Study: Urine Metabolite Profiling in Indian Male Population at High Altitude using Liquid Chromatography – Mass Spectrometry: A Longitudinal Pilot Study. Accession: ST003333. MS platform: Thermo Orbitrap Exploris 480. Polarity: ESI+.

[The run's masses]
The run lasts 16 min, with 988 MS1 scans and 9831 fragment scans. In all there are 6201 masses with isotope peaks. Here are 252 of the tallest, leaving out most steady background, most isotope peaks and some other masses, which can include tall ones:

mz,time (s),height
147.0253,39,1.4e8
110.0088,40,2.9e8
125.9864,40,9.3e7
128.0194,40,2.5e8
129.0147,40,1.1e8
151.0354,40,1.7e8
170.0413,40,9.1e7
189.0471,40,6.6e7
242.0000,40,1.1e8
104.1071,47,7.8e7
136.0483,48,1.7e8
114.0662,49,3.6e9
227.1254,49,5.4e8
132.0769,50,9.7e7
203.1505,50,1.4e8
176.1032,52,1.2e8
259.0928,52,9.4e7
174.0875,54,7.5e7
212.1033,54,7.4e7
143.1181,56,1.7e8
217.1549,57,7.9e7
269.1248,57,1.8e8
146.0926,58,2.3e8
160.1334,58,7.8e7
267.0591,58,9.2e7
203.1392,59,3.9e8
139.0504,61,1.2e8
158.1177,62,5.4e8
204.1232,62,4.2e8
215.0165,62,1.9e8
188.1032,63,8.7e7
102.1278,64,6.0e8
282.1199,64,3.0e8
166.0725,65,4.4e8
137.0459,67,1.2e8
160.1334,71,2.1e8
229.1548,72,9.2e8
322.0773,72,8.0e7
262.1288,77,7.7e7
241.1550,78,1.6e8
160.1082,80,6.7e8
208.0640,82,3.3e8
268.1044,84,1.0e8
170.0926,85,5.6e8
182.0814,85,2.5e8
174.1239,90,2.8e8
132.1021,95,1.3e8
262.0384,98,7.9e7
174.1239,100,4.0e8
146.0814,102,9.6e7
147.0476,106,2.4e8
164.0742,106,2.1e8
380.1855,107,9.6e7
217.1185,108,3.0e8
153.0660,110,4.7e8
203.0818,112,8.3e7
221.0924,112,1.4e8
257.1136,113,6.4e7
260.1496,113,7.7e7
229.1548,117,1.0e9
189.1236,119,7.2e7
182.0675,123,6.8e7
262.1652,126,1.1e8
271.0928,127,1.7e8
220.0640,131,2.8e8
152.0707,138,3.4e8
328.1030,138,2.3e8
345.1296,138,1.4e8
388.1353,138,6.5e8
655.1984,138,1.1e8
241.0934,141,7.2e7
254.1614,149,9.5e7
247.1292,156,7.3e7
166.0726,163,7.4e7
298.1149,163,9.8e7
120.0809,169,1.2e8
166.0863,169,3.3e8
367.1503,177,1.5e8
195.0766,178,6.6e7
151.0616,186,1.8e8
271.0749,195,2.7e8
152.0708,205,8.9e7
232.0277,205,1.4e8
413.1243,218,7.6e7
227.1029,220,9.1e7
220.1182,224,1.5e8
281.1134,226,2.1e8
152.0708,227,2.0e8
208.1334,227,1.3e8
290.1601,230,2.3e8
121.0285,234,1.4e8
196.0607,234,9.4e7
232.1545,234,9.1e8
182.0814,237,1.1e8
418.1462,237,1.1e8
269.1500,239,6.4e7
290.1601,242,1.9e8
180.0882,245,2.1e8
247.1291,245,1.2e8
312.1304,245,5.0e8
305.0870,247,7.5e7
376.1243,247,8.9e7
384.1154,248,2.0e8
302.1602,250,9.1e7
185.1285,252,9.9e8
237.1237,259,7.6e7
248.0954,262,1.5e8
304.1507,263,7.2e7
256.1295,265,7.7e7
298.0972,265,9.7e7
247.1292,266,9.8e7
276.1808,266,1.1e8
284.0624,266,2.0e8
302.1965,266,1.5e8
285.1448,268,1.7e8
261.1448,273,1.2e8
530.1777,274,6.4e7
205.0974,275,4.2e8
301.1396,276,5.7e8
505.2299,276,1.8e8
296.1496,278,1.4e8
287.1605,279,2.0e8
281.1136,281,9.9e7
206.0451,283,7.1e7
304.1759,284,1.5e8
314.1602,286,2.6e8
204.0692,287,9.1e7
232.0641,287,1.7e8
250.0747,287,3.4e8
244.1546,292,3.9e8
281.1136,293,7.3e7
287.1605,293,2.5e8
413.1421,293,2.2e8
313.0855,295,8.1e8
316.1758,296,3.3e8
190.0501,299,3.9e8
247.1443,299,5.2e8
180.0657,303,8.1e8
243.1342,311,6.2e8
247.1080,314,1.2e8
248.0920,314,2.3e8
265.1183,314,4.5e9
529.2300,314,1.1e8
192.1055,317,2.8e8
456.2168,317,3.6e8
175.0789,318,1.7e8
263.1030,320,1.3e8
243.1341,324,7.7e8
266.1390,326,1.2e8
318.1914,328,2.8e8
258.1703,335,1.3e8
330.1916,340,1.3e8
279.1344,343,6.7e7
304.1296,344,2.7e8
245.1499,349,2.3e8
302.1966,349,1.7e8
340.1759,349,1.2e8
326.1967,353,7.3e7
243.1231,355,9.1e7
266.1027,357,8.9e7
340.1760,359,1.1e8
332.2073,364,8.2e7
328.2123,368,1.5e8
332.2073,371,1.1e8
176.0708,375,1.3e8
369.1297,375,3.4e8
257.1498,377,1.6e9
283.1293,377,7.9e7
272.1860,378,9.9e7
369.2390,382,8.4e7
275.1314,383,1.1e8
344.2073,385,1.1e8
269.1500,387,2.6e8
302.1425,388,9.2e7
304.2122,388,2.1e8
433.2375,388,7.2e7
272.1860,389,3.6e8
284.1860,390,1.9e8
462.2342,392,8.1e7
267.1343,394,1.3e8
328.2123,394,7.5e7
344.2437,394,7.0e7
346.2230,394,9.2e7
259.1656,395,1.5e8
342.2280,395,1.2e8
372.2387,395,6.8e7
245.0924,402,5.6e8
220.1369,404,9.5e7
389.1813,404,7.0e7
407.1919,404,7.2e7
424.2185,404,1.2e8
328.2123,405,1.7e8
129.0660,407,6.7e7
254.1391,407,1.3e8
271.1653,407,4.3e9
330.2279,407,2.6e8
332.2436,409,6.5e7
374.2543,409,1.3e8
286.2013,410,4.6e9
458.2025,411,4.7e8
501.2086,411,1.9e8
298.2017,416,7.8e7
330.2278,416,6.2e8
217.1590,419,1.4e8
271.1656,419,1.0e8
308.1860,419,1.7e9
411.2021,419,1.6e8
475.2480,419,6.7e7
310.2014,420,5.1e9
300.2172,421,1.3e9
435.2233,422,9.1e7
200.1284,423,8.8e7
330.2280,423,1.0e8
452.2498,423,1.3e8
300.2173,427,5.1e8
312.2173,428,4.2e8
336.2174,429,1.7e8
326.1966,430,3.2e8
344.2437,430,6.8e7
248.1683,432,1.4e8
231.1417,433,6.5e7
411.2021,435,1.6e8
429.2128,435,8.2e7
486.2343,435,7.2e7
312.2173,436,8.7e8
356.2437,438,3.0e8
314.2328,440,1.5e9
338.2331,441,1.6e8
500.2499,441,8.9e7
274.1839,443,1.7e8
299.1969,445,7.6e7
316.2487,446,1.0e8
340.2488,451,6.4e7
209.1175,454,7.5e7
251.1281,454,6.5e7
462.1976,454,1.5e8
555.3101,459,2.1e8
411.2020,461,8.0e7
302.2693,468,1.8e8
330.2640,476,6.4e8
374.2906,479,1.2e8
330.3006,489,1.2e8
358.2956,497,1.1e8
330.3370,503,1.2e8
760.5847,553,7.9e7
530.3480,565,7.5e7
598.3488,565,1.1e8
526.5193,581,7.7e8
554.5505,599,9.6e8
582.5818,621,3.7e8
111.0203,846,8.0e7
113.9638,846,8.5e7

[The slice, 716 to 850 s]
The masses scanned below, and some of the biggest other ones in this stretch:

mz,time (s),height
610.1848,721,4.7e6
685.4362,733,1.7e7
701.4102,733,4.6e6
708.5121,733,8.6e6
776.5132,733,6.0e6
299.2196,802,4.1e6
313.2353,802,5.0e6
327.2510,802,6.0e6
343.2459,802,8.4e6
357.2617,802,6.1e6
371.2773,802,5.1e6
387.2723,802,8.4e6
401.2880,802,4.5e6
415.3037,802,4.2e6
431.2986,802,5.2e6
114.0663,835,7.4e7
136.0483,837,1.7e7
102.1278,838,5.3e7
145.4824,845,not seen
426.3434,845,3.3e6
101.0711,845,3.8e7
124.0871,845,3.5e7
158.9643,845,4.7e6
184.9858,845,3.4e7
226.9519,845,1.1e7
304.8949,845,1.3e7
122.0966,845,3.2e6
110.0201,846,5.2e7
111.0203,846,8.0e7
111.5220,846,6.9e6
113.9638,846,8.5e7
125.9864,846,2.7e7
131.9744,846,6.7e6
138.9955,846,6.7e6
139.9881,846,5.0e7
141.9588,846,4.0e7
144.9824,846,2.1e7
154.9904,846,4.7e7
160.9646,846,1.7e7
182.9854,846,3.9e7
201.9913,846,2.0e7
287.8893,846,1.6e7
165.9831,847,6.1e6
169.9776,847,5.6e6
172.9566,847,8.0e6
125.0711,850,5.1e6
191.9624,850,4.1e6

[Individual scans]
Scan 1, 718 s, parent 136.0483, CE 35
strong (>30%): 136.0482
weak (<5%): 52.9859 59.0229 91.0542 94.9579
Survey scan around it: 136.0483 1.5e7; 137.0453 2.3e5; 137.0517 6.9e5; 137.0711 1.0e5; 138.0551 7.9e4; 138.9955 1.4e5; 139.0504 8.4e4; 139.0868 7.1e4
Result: The ion is C4H7N3NaO+. This ion alone may not settle the call.

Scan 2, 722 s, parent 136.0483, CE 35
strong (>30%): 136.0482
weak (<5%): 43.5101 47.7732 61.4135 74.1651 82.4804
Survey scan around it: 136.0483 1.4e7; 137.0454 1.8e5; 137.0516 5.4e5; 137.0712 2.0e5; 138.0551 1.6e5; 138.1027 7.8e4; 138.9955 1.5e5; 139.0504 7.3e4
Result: The ion is C4H7N3NaO+. This ion alone may not settle the call.

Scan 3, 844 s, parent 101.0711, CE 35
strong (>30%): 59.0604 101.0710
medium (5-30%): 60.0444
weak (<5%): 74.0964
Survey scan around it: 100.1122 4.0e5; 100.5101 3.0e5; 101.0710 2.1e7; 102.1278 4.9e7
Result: Likely formula C4H8N2O ([M+H]+, ion C4H9N2O+). Confidence 0.82. Likely class: Carboxylic acids and derivatives.
Chance of each structure for C4H8N2O [M+H]+: N-(1-aminoethylidene)acetamide, CC(=O)N=C(C)N, p=0.20; N-(methyliminomethyl)acetamide, CN=CNC(C)=O, p=0.05; none of these, p=0.75
Annotated peaks: 59.0604 = C2H7N2+ (loss of C2H2O); 60.0444 = C2H6NO+ (loss of C2H3N); 101.0710 = precursor

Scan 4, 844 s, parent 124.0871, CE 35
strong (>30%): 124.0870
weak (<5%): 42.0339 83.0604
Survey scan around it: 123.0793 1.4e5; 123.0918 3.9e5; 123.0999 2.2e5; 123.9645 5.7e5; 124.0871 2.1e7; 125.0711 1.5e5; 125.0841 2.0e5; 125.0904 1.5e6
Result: The ion is C6H10N3+. Confidence 1.00.
Annotated peaks: 42.0339 = C2H4N+ (loss of C4H6N2); 83.0604 = C4H7N2+ (loss of C2H3N); 124.0870 = precursor

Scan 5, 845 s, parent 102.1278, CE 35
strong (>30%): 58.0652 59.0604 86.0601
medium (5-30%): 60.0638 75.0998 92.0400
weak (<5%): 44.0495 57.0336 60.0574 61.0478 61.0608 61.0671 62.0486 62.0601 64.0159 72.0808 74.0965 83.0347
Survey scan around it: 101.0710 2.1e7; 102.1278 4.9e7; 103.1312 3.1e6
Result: [M+H]+ of C6H15N, probably Triethylamine, CCN(CC)CC. Confidence 0.75. Likely class: Organonitrogen compounds.
Chance of each structure for C6H15N [M+H]+: Triethylamine, CCN(CC)CC, p=0.75; none of these, p=0.25
Annotated peaks: 58.0652 = C3H8N+ (loss of C3H8)

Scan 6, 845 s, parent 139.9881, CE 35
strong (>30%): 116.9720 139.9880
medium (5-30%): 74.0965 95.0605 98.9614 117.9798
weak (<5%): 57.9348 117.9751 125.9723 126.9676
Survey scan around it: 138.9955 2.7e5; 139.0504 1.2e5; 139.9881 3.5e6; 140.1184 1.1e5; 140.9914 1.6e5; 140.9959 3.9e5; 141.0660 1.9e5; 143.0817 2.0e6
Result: Probably not a sample metabolite as such: nickel adduct ion, NiC4H6N2+. Confidence 0.60.

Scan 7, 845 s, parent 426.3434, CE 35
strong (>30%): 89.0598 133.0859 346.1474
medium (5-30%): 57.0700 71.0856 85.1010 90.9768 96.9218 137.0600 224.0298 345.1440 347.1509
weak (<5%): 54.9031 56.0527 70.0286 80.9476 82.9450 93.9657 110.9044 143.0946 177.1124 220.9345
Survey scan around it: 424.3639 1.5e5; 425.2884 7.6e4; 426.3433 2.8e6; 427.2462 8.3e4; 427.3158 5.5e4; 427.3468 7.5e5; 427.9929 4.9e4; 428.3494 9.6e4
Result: The ion is C21H48NO7+. This scan alone may not settle the call.

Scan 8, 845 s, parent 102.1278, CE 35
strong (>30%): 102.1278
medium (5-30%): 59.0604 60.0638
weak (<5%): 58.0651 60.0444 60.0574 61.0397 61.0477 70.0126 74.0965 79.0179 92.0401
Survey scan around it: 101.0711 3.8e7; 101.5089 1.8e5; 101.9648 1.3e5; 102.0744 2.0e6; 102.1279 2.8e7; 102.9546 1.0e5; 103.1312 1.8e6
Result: The ion is C6H16N+.

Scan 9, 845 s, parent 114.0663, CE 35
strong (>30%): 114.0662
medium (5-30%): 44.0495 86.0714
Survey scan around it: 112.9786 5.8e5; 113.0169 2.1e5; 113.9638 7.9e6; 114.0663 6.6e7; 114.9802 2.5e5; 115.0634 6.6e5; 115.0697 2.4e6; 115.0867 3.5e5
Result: [M+H]+ of C4H7N3O, probably Creatinine, CN1CC(=O)NC1=N. Confidence 0.85.
Chance of each structure for C4H7N3O [M+H]+: Creatinine, CN1CC(=O)NC1=N, p=0.85; none of these, p=0.15
Annotated peaks: 44.0495 = C2H6N+ (loss of C2H2N2O); 86.0714 = C3H8N3+ (loss of CO); 114.0662 = precursor

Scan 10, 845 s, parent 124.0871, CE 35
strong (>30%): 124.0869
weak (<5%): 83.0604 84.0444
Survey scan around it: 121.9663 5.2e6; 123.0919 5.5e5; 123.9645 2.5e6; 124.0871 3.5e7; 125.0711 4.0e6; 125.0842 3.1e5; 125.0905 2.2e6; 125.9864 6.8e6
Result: The ion is C6H10N3+. This scan alone may not settle the call.

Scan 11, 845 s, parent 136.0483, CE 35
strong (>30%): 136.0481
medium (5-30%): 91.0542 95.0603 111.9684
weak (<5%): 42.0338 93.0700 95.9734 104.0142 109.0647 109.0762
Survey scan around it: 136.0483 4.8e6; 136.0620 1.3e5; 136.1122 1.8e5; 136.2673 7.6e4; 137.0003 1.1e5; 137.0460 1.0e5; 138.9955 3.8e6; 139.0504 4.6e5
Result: The ion is C4H7N3NaO+. This ion alone may not settle the call.

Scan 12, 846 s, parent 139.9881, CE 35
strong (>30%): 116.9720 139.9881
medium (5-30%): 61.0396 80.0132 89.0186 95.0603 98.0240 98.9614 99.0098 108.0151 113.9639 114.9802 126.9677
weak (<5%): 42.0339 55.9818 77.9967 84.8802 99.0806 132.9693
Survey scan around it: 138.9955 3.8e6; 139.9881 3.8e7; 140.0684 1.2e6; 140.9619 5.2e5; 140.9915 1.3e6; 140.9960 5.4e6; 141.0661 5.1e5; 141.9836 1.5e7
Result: Low-mass fragments fit 80.0132 C4H2NO+. Formula: undetermined. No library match.

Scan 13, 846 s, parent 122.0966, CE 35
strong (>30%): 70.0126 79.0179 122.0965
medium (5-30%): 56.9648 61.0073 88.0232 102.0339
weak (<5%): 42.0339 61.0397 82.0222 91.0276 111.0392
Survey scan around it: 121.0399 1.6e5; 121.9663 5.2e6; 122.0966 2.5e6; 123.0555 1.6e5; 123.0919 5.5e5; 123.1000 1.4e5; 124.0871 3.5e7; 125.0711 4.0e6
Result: Ion formula probably C8H12N+. This spectrum alone may not be enough to confirm it. Much of the strong signal is not assigned to this ion. The spectrum may be mixed.

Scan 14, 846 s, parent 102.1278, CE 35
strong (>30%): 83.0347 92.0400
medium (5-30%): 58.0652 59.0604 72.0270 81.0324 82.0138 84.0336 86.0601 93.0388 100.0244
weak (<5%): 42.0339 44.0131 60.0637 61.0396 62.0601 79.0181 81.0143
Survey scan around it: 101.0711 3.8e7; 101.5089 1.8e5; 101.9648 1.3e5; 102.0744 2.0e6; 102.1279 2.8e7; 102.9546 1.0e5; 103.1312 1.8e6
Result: Likely formula C6H15N ([M+H]+, ion C6H16N+). Much of the strong signal is not assigned to this ion.

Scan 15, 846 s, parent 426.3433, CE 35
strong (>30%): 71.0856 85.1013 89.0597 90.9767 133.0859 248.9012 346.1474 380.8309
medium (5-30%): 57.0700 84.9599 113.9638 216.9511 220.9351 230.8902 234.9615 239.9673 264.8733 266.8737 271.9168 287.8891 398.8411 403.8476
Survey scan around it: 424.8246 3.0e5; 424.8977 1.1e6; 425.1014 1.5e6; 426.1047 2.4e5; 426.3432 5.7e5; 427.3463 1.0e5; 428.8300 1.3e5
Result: The ion is C21H48NO7+. This scan alone may not settle the call. Much of the strong signal is not assigned to this ion.

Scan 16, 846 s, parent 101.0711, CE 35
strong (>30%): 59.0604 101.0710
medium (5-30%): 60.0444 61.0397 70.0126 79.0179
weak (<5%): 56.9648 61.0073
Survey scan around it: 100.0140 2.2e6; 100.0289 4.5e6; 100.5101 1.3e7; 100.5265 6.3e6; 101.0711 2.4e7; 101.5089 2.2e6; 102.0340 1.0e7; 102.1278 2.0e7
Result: Likely formula C4H8N2O ([M+H]+, ion C4H9N2O+). Confidence 0.78. The spectrum may be mixed.
Chance of each structure for C4H8N2O [M+H]+: N-(1-aminoethenyl)acetamide, C=C(N)NC(C)=O, p=0.19; N-(methyliminomethyl)acetamide, CN=CNC(C)=O, p=0.07; none of these, p=0.74
Annotated peaks: 59.0604 = C2H7N2+ (loss of C2H2O); 60.0444 = C2H6NO+ (loss of C2H3N); 101.0710 = precursor

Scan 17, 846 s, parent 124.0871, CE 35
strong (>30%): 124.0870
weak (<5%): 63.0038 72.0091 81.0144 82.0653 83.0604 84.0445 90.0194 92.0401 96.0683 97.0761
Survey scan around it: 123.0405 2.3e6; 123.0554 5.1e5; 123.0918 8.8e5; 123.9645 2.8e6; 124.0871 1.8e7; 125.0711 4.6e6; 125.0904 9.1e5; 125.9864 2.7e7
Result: The ion is C6H10N3+.

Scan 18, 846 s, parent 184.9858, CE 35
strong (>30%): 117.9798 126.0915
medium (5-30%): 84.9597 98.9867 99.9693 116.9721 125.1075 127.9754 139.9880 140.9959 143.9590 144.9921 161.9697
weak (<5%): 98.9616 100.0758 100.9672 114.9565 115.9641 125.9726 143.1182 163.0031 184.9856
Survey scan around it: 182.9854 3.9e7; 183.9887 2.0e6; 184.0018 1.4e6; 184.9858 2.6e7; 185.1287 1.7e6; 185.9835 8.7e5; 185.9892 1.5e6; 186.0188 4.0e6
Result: Likely inorganic or metal-containing ion. Confidence 0.80.

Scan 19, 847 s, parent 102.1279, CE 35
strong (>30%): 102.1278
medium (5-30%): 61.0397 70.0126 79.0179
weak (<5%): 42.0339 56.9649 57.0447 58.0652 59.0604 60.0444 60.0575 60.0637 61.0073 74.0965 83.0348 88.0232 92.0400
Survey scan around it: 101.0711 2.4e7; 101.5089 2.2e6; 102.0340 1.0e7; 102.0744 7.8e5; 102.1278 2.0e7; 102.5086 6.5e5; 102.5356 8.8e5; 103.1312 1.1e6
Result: Ion formula probably C6H16N+.

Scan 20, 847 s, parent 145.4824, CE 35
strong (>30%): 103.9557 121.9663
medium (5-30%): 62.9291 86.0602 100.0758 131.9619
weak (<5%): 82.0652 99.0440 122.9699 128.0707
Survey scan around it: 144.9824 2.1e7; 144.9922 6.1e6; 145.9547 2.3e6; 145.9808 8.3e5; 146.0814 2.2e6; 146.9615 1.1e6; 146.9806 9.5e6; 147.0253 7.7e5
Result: Formula: undetermined. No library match.

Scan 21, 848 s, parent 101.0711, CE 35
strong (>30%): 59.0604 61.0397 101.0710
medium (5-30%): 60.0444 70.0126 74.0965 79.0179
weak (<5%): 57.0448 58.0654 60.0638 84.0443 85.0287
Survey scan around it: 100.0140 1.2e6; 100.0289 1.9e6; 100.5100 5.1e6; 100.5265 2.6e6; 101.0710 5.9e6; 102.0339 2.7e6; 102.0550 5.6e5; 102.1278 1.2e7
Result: Likely formula C4H8N2O ([M+H]+, ion C4H9N2O+). Confidence 0.78. The spectrum may be mixed.
Chance of each structure for C4H8N2O [M+H]+: N-(1-aminoethenyl)acetamide, C=C(N)NC(C)=O, p=0.19; N-(methyliminomethyl)acetamide, CN=CNC(C)=O, p=0.07; none of these, p=0.74
Annotated peaks: 59.0604 = C2H7N2+ (loss of C2H2O); 60.0444 = C2H6NO+ (loss of C2H3N); 101.0710 = precursor

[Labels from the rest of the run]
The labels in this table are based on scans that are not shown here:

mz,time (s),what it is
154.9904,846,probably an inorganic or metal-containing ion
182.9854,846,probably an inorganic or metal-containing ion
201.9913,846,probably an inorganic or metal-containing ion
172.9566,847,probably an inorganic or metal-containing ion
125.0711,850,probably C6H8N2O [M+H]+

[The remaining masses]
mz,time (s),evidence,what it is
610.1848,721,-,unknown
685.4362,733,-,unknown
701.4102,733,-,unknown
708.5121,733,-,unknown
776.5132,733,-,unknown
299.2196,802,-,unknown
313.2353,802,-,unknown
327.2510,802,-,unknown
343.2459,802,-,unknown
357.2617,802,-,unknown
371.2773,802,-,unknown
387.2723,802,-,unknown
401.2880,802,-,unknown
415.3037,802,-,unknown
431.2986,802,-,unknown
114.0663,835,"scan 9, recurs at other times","likely Creatinine, C4H7N3O [M+H]+ (perhaps background, or a peak's tail)"
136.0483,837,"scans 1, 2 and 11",probably C4H7N3NaO+
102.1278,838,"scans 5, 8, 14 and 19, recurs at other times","likely Triethylamine, C6H15N [M+H]+, usually a lab contaminant (perhaps background, or a peak's tail)"
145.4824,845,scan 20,unknown
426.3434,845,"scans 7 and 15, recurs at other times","probably C21H48NO7+ (perhaps background, or a peak's tail)"
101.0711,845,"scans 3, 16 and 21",probably C4H8N2O [M+H]+
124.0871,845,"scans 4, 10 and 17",C6H10N3+
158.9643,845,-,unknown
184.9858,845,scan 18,probably an inorganic or metal-containing ion
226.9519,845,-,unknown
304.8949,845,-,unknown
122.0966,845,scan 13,tentatively C8H12N+ (the spectrum may be mixed)
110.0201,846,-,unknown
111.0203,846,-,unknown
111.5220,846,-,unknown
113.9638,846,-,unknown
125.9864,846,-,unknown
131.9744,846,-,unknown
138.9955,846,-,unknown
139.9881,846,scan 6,probably a nickel adduct ion
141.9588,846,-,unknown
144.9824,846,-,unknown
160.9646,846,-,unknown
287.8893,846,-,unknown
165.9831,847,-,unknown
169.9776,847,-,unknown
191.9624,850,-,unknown